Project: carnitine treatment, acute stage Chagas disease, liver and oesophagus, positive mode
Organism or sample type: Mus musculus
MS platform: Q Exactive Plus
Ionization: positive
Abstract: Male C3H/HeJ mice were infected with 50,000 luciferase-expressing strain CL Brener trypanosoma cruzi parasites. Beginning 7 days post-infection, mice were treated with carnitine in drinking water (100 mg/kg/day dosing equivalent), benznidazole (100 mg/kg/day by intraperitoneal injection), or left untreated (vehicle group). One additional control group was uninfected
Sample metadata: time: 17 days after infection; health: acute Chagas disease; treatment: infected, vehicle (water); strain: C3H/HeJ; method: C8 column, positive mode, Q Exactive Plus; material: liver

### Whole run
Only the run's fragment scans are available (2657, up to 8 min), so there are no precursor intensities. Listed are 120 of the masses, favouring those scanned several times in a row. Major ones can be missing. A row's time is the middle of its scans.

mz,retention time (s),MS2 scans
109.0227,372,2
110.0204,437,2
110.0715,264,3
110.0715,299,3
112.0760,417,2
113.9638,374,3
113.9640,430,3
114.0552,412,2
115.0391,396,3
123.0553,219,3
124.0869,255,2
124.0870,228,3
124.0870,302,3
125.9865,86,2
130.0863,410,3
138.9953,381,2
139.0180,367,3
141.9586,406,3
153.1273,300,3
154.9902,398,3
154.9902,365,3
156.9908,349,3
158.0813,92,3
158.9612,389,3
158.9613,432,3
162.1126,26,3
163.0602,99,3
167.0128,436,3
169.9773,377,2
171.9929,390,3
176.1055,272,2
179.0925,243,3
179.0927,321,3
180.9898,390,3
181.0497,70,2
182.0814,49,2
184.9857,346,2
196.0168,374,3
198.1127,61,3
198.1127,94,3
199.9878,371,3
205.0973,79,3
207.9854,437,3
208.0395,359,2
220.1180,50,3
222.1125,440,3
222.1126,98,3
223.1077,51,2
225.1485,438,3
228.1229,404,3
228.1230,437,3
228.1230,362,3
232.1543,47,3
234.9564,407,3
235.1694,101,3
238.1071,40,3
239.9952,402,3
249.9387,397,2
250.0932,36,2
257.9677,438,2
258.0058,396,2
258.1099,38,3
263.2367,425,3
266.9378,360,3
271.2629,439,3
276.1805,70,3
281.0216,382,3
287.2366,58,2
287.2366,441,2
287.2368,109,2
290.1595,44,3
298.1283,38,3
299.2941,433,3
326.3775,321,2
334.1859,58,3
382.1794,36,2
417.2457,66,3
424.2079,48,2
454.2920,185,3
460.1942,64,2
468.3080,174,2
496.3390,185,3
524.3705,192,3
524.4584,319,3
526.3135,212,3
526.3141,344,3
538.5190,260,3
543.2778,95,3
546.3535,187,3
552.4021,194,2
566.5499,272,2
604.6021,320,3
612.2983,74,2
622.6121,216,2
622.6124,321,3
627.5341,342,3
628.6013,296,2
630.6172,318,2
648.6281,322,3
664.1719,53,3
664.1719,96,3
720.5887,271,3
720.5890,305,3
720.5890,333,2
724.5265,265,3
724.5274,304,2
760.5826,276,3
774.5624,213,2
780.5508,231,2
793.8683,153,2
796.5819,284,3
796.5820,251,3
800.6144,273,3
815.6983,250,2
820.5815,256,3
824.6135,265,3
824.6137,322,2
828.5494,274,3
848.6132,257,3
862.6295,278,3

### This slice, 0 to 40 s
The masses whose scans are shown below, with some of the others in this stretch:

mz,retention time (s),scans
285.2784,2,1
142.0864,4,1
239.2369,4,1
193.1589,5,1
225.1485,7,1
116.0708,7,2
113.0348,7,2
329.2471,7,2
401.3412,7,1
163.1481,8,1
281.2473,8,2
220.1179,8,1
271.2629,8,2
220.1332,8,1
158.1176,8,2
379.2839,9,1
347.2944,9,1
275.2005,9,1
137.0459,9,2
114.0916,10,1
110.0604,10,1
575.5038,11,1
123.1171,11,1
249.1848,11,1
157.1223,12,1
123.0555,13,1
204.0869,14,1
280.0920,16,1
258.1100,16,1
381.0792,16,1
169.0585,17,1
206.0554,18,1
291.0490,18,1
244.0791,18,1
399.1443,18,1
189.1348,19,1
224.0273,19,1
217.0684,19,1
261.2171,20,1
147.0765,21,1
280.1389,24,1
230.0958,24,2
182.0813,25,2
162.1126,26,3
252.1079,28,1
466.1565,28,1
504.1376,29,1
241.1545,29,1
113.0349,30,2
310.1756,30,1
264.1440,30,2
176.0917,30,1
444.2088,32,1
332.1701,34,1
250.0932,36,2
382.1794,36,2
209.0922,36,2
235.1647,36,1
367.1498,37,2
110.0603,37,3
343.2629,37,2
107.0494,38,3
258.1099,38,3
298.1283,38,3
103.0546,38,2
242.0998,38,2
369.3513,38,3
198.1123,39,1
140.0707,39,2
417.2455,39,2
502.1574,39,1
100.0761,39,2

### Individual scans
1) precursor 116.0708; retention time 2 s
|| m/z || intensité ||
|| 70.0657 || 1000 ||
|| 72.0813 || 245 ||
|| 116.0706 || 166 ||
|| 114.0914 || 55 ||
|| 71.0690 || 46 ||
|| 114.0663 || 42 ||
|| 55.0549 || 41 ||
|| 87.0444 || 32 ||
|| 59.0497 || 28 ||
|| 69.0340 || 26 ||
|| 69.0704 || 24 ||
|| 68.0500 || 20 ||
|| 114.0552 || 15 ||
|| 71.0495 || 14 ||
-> Tentatively Proline, O=C(O)C1CCCN1 (C5H9NO2, [M+H]+). Estimated probability 0.68. Likely class: Carboxylic acids and derivatives.
Ranked candidates for C5H9NO2 [M+H]+:
  0.68 Proline, O=C(O)C1CCCN1
  0.04 2-imino-3-methylbutanoic acid, CC(C)C(=N)C(=O)O
  0.03 2-(prop-1-enylamino)acetic acid, CC=CNCC(=O)O
  0.25 something else
Peak formulas, by exact mass:
  55.0549 = C4H7+ loss of CH3NO2
  70.0657 = C4H8N+ loss of CH2O2
  72.0813 = C4H10N+ loss of CO2
  116.0706 = C5H10NO2+ precursor

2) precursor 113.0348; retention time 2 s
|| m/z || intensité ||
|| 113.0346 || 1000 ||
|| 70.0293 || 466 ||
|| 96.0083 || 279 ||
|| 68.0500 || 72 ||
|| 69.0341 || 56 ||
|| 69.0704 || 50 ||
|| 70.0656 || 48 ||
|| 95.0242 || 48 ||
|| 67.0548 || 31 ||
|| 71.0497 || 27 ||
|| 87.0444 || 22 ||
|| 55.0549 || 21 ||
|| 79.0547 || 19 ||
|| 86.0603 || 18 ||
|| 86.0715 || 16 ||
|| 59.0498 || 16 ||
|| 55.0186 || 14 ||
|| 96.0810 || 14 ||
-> Likely Uracil, O=c1cc[nH]c(=O)[nH]1 (C4H4N2O2, [M+H]+). Estimated probability 0.71. Likely class: Diazines.
Ranked candidates for C4H4N2O2 [M+H]+:
  0.71 Uracil, O=c1cc[nH]c(=O)[nH]1
  0.29 something else
Peak formulas, by exact mass:
  70.0293 = C3H4NO+ loss of HNCO
  95.0242 = C4H3N2O+ loss of H2O
  96.0083 = C4H2NO2+ loss of NH3
  113.0346 = C4H5N2O2+ precursor

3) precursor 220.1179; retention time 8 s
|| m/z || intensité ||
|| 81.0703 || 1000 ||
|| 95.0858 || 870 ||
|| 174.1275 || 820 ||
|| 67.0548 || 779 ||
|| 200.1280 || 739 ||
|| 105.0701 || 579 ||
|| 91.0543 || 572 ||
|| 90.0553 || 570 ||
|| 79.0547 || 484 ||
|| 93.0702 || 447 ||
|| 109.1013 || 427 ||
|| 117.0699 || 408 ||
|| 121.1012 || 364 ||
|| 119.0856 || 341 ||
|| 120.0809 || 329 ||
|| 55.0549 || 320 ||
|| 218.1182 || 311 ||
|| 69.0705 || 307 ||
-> Best ion formula, uncertain: C9H18NO5+. Estimated probability 0.54.
Peak formulas, by exact mass:
  55.0549 = C4H7+ loss of C5H11NO5
  67.0548 = C5H7+ loss of C4H11NO5
  69.0705 = C5H9+ loss of C4H9NO5
  79.0547 = C6H7+
  81.0703 = C6H9+ loss of C3H9NO5
  90.0553 = C3H8NO2+ loss of C6H10O3
  91.0543 = C7H7+
  93.0702 = C7H9+
  95.0858 = C7H11+ loss of C2H7NO5
  105.0701 = C8H9+
  109.1013 = C8H13+ loss of CH5NO5
  120.0809 = C8H10N+

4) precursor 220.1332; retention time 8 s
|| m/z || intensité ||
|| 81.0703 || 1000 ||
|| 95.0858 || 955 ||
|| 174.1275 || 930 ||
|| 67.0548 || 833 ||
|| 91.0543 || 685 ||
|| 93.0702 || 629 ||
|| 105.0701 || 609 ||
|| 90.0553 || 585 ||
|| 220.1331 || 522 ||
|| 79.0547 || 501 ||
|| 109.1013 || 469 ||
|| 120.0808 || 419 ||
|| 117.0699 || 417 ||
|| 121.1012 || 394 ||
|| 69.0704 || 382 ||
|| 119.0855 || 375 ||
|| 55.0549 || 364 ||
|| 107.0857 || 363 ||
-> Best ion formula, uncertain: C13H18NO2+. Estimated probability 0.85.
Peak formulas, by exact mass:
  55.0549 = C4H7+ loss of C9H11NO2
  67.0548 = C5H7+ loss of C8H11NO2
  69.0704 = C5H9+ loss of C8H9NO2
  79.0547 = C6H7+ loss of C7H11NO2
  81.0703 = C6H9+ loss of C7H9NO2
  90.0553 = C3H8NO2+ loss of C10H10
  91.0543 = C7H7+ loss of C6H11NO2
  93.0702 = C7H9+ loss of C6H9NO2
  95.0858 = C7H11+ loss of C6H7NO2
  105.0701 = C8H9+ loss of C5H9NO2
  107.0857 = C8H11+ loss of C5H7NO2
  109.1013 = C8H13+ loss of C5H5NO2
  117.0699 = C9H9+ loss of C4H9NO2
  119.0855 = C9H11+ loss of C4H7NO2
  120.0808 = C8H10N+ loss of C5H8O2
  121.1012 = C9H13+ loss of C4H5NO2
  174.1275 = C12H16N+ loss of CH2O2
  220.1331 = C13H18NO2+ precursor

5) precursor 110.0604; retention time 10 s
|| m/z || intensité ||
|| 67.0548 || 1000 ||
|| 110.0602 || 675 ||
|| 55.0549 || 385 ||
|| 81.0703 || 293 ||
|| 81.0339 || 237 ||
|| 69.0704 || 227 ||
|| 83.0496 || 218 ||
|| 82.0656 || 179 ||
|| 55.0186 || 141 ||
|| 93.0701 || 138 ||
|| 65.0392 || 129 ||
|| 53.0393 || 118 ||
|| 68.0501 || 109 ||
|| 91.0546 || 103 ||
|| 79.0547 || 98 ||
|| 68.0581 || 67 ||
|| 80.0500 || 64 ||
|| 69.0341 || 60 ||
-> Best ion formula, uncertain: C6H8NO+. This scan alone may not settle the call. Estimated probability 0.70.
Peak formulas, by exact mass:
  53.0393 = C4H5+ loss of C2H3NO
  55.0186 = C3H3O+ loss of C3H5N
  55.0549 = C4H7+ loss of C2HNO
  65.0392 = C5H5+ loss of CH3NO
  67.0548 = C5H7+ loss of HNCO
  68.0501 = C4H6N+ loss of C2H2O
  69.0341 = C4H5O+ loss of C2H3N
  80.0500 = C5H6N+ loss of CH2O
  81.0339 = C5H5O+ loss of CH3N
  82.0656 = C5H8N+ loss of CO
  83.0496 = C5H7O+ loss of HCN
  110.0602 = C6H8NO+ precursor

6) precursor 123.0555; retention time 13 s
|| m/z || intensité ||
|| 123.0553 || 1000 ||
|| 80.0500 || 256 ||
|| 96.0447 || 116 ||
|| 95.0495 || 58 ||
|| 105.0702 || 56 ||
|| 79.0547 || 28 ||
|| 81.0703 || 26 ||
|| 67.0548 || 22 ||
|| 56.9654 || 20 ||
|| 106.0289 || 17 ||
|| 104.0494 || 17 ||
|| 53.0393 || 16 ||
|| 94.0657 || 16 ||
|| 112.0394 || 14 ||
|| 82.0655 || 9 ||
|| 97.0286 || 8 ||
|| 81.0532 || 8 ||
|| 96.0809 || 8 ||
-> Tentatively Nicotinamide, NC(=O)c1cccnc1 or a related isomer (C6H6N2O, [M+H]+). Estimated probability 0.66. Likely class: Pyridines and derivatives.
Ranked candidates for C6H6N2O [M+H]+:
  0.44 Nicotinamide, NC(=O)c1cccnc1
  0.56 something else
Peak formulas, by exact mass:
  53.0393 = C4H5+ loss of C2H2N2O
  67.0548 = C5H7+ loss of CN2O
  80.0500 = C5H6N+ loss of HNCO
  96.0447 = C5H6NO+ loss of HCN
  106.0289 = C6H4NO+ loss of NH3
  123.0553 = C6H7N2O+ precursor

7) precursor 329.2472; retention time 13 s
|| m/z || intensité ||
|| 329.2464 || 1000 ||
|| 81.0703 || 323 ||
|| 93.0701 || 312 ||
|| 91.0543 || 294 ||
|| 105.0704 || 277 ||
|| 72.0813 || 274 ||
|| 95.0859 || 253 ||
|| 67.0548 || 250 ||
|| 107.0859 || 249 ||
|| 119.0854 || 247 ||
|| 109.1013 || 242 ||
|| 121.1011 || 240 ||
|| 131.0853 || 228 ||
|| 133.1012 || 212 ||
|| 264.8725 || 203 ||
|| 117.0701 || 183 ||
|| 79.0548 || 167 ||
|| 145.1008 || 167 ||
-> By mass alone: 145.1008 C11H13+, 133.1012 C10H13+, 131.0853 C10H11+, 121.1011 C9H13+, 119.0854 C9H11+, 117.0701 C9H9+, 109.1013 C8H13+, 107.0859 C8H11+, 105.0704 C8H9+, 95.0859 C7H11+, 93.0701 C7H9+, 91.0543 C7H7+, 81.0703 C6H9+, 79.0548 C6H7+, 72.0813 C4H10N+, 67.0548 C5H7+.

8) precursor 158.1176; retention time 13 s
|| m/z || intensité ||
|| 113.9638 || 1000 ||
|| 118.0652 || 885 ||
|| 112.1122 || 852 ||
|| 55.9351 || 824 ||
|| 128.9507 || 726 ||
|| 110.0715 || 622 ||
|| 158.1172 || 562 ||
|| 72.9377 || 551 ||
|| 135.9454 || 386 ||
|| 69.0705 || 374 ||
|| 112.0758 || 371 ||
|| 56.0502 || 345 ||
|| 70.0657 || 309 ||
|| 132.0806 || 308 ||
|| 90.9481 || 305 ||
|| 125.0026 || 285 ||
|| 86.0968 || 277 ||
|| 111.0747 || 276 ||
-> Ion formula C8H16NO2+; adduct and structure open. This scan alone may not settle the call. Some main peaks are unassigned, so the spectrum may be mixed.

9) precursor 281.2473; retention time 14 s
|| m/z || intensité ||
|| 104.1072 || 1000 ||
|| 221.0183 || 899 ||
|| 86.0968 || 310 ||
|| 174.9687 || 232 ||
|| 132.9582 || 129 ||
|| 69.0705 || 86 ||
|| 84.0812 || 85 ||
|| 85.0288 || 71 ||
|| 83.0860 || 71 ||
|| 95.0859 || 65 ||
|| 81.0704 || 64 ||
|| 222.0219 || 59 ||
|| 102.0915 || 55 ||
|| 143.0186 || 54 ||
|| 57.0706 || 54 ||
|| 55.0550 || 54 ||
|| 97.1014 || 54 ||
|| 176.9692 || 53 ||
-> By mass alone: 97.1014 C7H13+, 95.0859 C7H11+, 85.0288 C4H5O2+, 83.0860 C6H11+, 81.0704 C6H9+, 69.0705 C5H9+, 57.0706 C4H9+, 55.0550 C4H7+.

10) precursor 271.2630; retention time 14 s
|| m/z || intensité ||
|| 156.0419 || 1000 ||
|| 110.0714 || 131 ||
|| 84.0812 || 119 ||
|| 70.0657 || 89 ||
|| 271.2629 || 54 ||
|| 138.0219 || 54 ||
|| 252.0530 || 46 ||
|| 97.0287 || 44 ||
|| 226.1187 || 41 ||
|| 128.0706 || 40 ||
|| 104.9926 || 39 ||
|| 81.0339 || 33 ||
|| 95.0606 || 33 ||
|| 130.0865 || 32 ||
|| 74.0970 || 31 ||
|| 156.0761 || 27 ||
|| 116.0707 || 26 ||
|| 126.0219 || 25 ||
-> By mass alone: 70.0657 C4H8N+.

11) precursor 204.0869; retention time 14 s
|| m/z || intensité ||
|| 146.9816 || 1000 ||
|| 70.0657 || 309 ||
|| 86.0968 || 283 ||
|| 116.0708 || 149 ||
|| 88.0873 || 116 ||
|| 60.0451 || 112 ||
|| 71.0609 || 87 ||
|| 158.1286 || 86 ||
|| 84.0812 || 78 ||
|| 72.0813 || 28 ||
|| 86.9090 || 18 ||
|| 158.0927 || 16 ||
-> Ion formula C8H14NO5+; adduct and structure open. This scan alone may not settle the call.

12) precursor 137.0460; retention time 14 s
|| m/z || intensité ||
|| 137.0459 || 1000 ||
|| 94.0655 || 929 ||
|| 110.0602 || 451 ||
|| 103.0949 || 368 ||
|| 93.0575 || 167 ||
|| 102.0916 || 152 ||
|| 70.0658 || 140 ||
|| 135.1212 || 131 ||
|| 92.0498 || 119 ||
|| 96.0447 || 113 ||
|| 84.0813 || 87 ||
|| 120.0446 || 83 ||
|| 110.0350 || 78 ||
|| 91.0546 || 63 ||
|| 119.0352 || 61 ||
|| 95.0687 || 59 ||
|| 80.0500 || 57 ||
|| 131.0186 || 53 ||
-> C5H5N4O+; most likely C5H4N4O as [M+H]+. No structure assigned.

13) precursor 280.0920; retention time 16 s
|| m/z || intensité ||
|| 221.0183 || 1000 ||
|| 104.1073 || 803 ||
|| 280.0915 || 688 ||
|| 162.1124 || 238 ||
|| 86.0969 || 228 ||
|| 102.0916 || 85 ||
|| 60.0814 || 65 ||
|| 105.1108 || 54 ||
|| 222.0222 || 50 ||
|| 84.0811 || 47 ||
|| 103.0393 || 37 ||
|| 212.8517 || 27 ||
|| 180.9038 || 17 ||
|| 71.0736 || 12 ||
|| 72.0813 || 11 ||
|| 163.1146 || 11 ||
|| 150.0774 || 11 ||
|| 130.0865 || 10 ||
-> [M+Na]+ of C8H20NO6P: Glycero-3-phosphocholine, C[N+](C)(C)CCOP(=O)([O-])OCC(O)CO. Estimated probability 0.94. Likely class: Glycerophospholipids.
Ranked candidates for C8H20NO6P [M+Na]+:
  0.94 Glycero-3-phosphocholine, C[N+](C)(C)CCOP(=O)([O-])OCC(O)CO
  0.06 something else
Peak formulas, by exact mass:
  60.0814 = C3H10N+ protonated trimethylamine
  84.0811 = C5H10N+
  86.0969 = C5H12N+ loss of C3H8NaO6P
  102.0916 = C5H12NO+ loss of C3H8NaO5P
  104.1073 = C5H14NO+ choline
  162.1124 = C7H16NO3+ loss of CH4NaO3P
  221.0183 = C5H11NaO6P+ loss of C3H9N
  280.0915 = C8H20NNaO6P+ precursor

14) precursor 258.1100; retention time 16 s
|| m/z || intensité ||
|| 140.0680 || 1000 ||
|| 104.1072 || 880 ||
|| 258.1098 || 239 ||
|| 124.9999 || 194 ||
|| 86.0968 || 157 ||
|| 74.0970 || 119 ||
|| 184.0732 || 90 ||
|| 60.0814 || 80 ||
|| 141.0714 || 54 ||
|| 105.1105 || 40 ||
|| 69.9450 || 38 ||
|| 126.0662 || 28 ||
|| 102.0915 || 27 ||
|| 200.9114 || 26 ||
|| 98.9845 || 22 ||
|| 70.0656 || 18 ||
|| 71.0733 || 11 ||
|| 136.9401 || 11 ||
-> Appears at about the same time as scan 13, and together they fit one molecule, C8H20NO6P, as [M+Na]+ there and [M+H]+ here. So this ion is probably C8H21NO6P+.
Peak formulas, by exact mass:
  60.0814 = C3H10N+ loss of C5H11O6P
  74.0970 = C4H12N+ loss of C4H9O6P
  86.0968 = C5H12N+ loss of C3H9O6P
  104.1072 = C5H14NO+ loss of C3H7O5P
  124.9999 = C2H6O4P+ loss of C6H15NO2
  184.0732 = C5H15NO4P+ loss of C3H6O2
  258.1098 = C8H21NO6P+ precursor

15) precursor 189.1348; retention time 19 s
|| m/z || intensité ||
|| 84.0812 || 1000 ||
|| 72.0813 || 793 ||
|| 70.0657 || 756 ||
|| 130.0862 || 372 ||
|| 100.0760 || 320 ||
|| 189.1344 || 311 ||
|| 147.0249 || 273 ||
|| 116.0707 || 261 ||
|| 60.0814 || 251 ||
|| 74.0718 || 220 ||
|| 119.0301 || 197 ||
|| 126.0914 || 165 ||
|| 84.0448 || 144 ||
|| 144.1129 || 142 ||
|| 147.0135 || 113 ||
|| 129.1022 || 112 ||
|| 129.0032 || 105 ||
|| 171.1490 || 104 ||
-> Ion formula C7H17N4O2+; adduct and structure open. Estimated probability 0.99.
Peak formulas, by exact mass:
  60.0814 = C3H10N+ loss of C4H7N3O2
  70.0657 = C4H8N+ loss of C3H9N3O2
  72.0813 = C4H10N+ loss of C3H7N3O2
  84.0448 = C4H6NO+ loss of C3H11N3O
  84.0812 = C5H10N+ loss of C2H7N3O2
  100.0760 = C5H10NO+ loss of C2H7N3O
  116.0707 = C5H10NO2+ loss of C2H7N3
  129.1022 = C6H13N2O+ loss of CH4N2O
  130.0862 = C6H12NO2+ loss of CH5N3
  144.1129 = C6H14N3O+ loss of CH3NO
  189.1344 = C7H17N4O2+ precursor

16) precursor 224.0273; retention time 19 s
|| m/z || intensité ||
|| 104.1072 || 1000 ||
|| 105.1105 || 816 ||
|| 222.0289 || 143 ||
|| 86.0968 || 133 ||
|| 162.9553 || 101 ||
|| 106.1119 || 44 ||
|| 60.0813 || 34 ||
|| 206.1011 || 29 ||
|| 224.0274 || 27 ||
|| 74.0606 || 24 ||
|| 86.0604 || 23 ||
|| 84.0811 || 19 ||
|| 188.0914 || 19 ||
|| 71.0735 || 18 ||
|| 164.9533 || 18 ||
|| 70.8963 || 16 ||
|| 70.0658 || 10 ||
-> Not annotated.

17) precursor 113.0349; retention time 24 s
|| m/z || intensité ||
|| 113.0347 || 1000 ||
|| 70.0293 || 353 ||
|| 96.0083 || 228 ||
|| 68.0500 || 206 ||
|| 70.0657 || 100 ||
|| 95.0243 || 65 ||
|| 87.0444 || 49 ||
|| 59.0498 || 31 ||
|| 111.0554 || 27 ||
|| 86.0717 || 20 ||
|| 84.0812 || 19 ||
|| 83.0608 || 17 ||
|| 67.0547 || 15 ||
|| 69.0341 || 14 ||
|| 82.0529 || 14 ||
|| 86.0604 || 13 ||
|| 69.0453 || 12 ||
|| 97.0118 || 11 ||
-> Tentatively Uracil, O=c1cc[nH]c(=O)[nH]1 (C4H4N2O2, [M+H]+). Estimated probability 0.54.
Ranked candidates for C4H4N2O2 [M+H]+:
  0.54 Uracil, O=c1cc[nH]c(=O)[nH]1
  0.46 something else
Peak formulas, by exact mass:
  70.0293 = C3H4NO+ loss of HNCO
  95.0243 = C4H3N2O+ loss of H2O
  96.0083 = C4H2NO2+ loss of NH3
  113.0347 = C4H5N2O2+ precursor

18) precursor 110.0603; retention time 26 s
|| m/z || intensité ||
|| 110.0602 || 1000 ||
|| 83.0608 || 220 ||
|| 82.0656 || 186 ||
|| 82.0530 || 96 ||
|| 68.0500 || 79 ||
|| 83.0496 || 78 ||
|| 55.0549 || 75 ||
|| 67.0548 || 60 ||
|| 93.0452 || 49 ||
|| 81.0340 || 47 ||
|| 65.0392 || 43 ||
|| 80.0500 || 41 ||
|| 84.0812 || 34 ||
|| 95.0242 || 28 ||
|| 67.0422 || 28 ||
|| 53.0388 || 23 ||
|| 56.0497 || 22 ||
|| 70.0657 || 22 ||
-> Best ion formula, uncertain: C6H8NO+. Estimated probability 0.74.
Peak formulas, by exact mass:
  53.0388 = C4H5+ loss of C2H3NO
  55.0549 = C4H7+ loss of C2HNO
  56.0497 = C3H6N+ loss of C3H2O
  65.0392 = C5H5+ loss of CH3NO
  67.0548 = C5H7+ loss of HNCO
  68.0500 = C4H6N+ loss of C2H2O
  80.0500 = C5H6N+ loss of CH2O
  81.0340 = C5H5O+ loss of CH3N
  82.0656 = C5H8N+ loss of CO
  83.0496 = C5H7O+ loss of HCN
  110.0602 = C6H8NO+ precursor

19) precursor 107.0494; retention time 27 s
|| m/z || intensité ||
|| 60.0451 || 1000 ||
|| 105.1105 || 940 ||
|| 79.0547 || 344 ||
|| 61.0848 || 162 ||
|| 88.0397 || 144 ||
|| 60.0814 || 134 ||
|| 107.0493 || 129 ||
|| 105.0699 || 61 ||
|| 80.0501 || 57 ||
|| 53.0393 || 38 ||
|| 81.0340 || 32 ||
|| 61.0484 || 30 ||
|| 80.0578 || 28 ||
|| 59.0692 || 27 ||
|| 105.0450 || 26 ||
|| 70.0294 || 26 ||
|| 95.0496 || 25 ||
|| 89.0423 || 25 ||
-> Best ion formula, uncertain: C7H7O+. May be an in-source fragment. Some main peaks are unassigned, so the spectrum may be mixed.

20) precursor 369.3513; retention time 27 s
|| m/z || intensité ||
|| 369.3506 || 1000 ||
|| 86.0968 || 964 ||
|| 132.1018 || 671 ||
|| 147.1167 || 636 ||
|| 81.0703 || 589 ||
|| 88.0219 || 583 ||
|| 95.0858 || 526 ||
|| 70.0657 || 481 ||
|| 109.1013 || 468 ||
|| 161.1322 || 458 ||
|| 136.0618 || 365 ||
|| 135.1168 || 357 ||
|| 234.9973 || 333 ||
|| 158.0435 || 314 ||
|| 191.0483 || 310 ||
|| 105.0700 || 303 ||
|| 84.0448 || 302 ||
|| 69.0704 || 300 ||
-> By mass alone: 161.1322 C12H17+, 147.1167 C11H15+, 135.1168 C10H15+, 109.1013 C8H13+, 105.0700 C8H9+, 95.0858 C7H11+, 86.0968 C5H12N+, 84.0448 C4H6NO+, 81.0703 C6H9+, 70.0657 C4H8N+, 69.0704 C5H9+.

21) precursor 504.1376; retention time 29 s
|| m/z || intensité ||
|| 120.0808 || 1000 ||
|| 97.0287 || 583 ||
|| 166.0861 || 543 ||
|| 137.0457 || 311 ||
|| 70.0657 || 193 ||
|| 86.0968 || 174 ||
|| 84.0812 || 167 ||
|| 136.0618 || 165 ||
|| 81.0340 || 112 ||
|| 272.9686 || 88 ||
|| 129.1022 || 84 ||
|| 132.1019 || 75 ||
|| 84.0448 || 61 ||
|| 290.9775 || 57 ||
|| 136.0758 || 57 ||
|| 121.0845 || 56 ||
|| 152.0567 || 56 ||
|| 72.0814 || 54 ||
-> By mass alone: 120.0808 C8H10N+, 97.0287 C5H5O2+, 86.0968 C5H12N+, 84.0812 C5H10N+, 84.0448 C4H6NO+, 81.0340 C5H5O+, 72.0814 C4H10N+, 70.0657 C4H8N+. Candidate ion formulas, none certain: C24H23N3NaO8+, score 0.12.

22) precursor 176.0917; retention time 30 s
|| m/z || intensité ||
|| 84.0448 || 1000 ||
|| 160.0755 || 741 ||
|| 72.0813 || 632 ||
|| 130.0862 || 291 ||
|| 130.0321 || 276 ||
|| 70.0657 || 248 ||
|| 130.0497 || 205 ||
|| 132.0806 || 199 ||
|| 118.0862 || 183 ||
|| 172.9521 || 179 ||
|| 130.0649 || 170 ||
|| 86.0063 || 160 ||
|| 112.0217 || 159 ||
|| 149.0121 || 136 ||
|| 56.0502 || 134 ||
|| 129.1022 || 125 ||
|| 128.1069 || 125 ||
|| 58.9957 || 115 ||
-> C7H14NO4+; most likely C7H13NO4 as [M+H]+. No structure assigned. Estimated probability 0.94.
Ranked candidates for C7H13NO4 [M+H]+:
  0.13 Poly(gamma-ethyl L-glutamate), CCOC(=O)CCC(N)C(=O)O
  0.87 something else
Peak formulas, by exact mass:
  56.0502 = C3H6N+ loss of C4H8O4
  70.0657 = C4H8N+ loss of C3H6O4
  72.0813 = C4H10N+ loss of C3H4O4
  84.0448 = C4H6NO+ loss of C3H8O3
  118.0862 = C5H12NO2+ loss of C2H2O2
  130.0497 = C5H8NO3+ loss of C2H6O
  130.0862 = C6H12NO2+ loss of CH2O2

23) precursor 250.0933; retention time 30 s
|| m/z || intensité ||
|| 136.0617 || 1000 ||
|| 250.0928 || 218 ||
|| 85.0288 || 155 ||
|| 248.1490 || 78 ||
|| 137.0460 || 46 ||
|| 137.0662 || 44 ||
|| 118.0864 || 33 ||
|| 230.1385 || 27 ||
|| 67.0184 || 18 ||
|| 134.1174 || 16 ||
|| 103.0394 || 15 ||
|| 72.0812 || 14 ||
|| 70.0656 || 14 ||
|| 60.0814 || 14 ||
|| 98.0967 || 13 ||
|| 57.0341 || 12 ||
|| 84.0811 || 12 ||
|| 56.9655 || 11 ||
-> C10H12N5O3+; most likely C10H11N5O3 as [M+H]+. No structure assigned. This scan alone may not settle the call. Estimated probability 0.79.
Peak formulas, by exact mass:
  85.0288 = C4H5O2+ loss of C6H7N5O
  136.0617 = C5H6N5+ loss of C5H6O3
  137.0460 = C5H5N4O+ loss of C5H7NO2
  250.0928 = C10H12N5O3+ precursor

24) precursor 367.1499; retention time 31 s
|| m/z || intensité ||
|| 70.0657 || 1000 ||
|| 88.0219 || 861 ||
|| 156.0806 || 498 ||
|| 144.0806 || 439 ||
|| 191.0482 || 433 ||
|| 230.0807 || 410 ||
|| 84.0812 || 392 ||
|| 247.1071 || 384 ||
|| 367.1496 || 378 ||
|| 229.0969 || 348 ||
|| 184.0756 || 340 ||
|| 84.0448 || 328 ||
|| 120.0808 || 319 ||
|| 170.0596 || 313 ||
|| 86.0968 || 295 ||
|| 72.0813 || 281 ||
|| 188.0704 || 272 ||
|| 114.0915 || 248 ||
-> By mass alone: 156.0806 C11H10N+, 144.0806 C10H10N+, 120.0808 C8H10N+, 114.0915 C6H12NO+, 86.0968 C5H12N+, 84.0812 C5H10N+, 84.0448 C4H6NO+, 72.0813 C4H10N+, 70.0657 C4H8N+.

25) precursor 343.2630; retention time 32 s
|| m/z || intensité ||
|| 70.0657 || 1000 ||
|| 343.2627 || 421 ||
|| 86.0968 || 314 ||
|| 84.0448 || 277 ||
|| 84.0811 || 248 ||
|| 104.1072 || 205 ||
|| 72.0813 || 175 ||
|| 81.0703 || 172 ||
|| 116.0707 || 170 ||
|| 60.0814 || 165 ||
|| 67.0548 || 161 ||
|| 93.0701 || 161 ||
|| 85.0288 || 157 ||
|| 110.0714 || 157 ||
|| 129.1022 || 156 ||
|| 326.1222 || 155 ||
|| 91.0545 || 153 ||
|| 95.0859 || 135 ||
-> By mass alone: 116.0707 C5H10NO2+, 110.0714 C5H8N3+, 104.1072 C5H14NO+, 95.0859 C7H11+, 93.0701 C7H9+, 91.0545 C7H7+, 86.0968 C5H12N+, 85.0288 C4H5O2+, 84.0811 C5H10N+, 84.0448 C4H6NO+, 81.0703 C6H9+, 72.0813 C4H10N+, 70.0657 C4H8N+, 67.0548 C5H7+, 60.0814 C3H10N+.

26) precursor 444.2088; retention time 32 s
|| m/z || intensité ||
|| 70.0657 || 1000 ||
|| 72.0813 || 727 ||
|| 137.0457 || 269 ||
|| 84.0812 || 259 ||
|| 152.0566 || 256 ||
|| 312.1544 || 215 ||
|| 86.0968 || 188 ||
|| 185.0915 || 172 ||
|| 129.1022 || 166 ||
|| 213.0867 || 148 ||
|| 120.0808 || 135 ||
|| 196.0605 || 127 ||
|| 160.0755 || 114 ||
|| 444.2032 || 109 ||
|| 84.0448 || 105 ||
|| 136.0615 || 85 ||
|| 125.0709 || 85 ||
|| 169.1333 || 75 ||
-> C18H30N5O8+; most likely C18H29N5O8 as [M+H]+. No structure assigned. Estimated probability 0.92. Likely class: Polypeptides.
Ranked candidates for C18H29N5O8 [M+H]+:
  0.18 CC(C)C(NC(=O)C1CCCN1C(=O)C(N)CC(=O)O)C(=O)NC(CC(N)=O)C(=O)O (in silico)
  0.82 something else
Peak formulas, by exact mass:
  70.0657 = C4H8N+
  72.0813 = C4H10N+
  84.0448 = C4H6NO+
  84.0812 = C5H10N+
  86.0968 = C5H12N+
  120.0808 = C8H10N+
  125.0709 = C6H9N2O+
  129.1022 = C6H13N2O+
  137.0457 = C5H5N4O+
  160.0755 = C10H10NO+
  169.1333 = C9H17N2O+
  196.0605 = C9H10NO4+
  213.0867 = C9H13N2O4+

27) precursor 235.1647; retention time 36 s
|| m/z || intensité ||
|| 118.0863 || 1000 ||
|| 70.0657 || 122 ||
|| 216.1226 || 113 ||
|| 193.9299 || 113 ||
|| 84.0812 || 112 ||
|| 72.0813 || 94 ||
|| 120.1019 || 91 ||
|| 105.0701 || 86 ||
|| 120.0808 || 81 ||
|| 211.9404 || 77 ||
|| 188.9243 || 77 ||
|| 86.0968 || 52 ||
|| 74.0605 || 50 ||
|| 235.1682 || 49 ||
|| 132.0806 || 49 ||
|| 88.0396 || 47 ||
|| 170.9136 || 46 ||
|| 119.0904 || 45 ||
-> Ion formula C10H23N2O4+; adduct and structure open. Another ion of the same compound would help confirm this. Estimated probability 0.93.
Peak formulas, by exact mass:
  70.0657 = C4H8N+ loss of C6H15NO4
  72.0813 = C4H10N+ loss of C6H13NO4
  74.0605 = C3H8NO+ loss of C7H15NO3
  84.0812 = C5H10N+ loss of C5H13NO4
  86.0968 = C5H12N+ loss of C5H11NO4
  88.0396 = C3H6NO2+ loss of C7H17NO2
  105.0701 = C8H9+
  118.0863 = C5H12NO2+ loss of C5H11NO2
  120.0808 = C8H10N+
  120.1019 = C5H14NO2+ loss of C5H9NO2
  132.0806 = C9H10N+
  235.1682 = C10H23N2O4+ precursor

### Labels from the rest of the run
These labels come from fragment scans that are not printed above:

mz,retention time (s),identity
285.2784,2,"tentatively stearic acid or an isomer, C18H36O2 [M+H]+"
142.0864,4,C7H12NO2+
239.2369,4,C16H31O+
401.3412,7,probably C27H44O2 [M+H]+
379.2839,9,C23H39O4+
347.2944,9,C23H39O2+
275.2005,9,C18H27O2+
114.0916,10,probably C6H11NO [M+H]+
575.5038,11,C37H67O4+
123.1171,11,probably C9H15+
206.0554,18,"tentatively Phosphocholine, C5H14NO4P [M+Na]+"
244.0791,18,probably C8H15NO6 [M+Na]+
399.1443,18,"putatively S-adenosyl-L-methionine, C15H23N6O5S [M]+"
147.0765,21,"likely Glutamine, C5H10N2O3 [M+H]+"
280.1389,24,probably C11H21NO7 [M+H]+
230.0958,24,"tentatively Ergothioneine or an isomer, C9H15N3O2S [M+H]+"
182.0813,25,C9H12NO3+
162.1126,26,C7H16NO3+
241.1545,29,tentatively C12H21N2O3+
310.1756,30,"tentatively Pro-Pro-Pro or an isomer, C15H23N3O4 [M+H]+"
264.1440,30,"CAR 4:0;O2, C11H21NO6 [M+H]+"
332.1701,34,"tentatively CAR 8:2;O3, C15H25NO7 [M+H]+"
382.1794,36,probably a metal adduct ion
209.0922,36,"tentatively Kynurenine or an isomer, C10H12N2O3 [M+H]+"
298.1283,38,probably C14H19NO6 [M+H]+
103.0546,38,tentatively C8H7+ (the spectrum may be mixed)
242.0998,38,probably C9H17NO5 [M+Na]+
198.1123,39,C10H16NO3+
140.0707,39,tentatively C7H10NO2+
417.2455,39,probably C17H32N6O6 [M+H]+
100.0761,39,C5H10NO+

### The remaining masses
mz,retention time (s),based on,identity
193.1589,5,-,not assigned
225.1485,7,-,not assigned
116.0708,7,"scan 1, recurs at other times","tentatively Proline, C5H9NO2 [M+H]+ (perhaps background, or a peak's tail)"
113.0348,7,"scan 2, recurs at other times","likely Uracil, C4H4N2O2 [M+H]+ (perhaps background, or a peak's tail)"
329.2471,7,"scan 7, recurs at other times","not assigned (perhaps background, or a peak's tail)"
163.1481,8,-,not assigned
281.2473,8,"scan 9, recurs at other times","not assigned (perhaps background, or a peak's tail)"
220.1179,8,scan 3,tentatively C9H18NO5+
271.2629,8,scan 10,not assigned
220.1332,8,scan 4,tentatively C13H18NO2+
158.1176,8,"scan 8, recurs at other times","probably C8H16NO2+ (the spectrum may be mixed) (perhaps background, or a peak's tail)"
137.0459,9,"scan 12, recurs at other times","probably C5H4N4O [M+H]+ (perhaps background, or a peak's tail)"
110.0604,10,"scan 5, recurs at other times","tentatively C6H8NO+ (perhaps background, or a peak's tail)"
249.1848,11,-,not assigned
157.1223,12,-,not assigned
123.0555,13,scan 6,"tentatively Nicotinamide or an isomer, C6H6N2O [M+H]+"
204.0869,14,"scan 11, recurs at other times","probably C8H14NO5+ (perhaps background, or a peak's tail)"
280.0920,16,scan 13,"Glycero-3-phosphocholine, C8H20NO6P [M+Na]+"
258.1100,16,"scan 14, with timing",probably [M+H]+ of the molecule that gives 280.0920 (Glycero-3-phosphocholine)
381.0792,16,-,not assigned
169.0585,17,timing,probably [M+Na]+ of the molecule that gives 147.0765 (likely Glutamine)
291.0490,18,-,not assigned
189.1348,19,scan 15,C7H17N4O2+
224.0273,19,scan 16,not assigned
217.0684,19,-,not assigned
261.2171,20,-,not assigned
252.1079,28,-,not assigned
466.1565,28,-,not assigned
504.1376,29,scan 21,not assigned
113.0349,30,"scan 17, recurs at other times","tentatively Uracil, C4H4N2O2 [M+H]+ (perhaps background, or a peak's tail)"
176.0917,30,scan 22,probably C7H13NO4 [M+H]+
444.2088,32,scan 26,probably C18H29N5O8 [M+H]+
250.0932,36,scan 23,probably C10H11N5O3 [M+H]+
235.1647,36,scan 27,probably C10H23N2O4+
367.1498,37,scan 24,not assigned
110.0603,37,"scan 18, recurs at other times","tentatively C6H8NO+ (perhaps background, or a peak's tail)"
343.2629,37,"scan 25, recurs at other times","not assigned (perhaps background, or a peak's tail)"
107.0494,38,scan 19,tentatively C7H7O+ (the spectrum may be mixed)
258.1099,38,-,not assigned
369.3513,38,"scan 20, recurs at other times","not assigned (perhaps background, or a peak's tail)"
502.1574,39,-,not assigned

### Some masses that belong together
- At 16 s, 2 masses probably come from one molecule, Glycero-3-phosphocholine (C8H20NO6P): 280.0920 [M+Na]+ and 258.1100 [M+H]+.
- At 21 s, 2 masses probably come from one molecule, likely Glutamine (C5H10N2O3): 147.0765 [M+H]+ and 169.0585 [M+Na]+.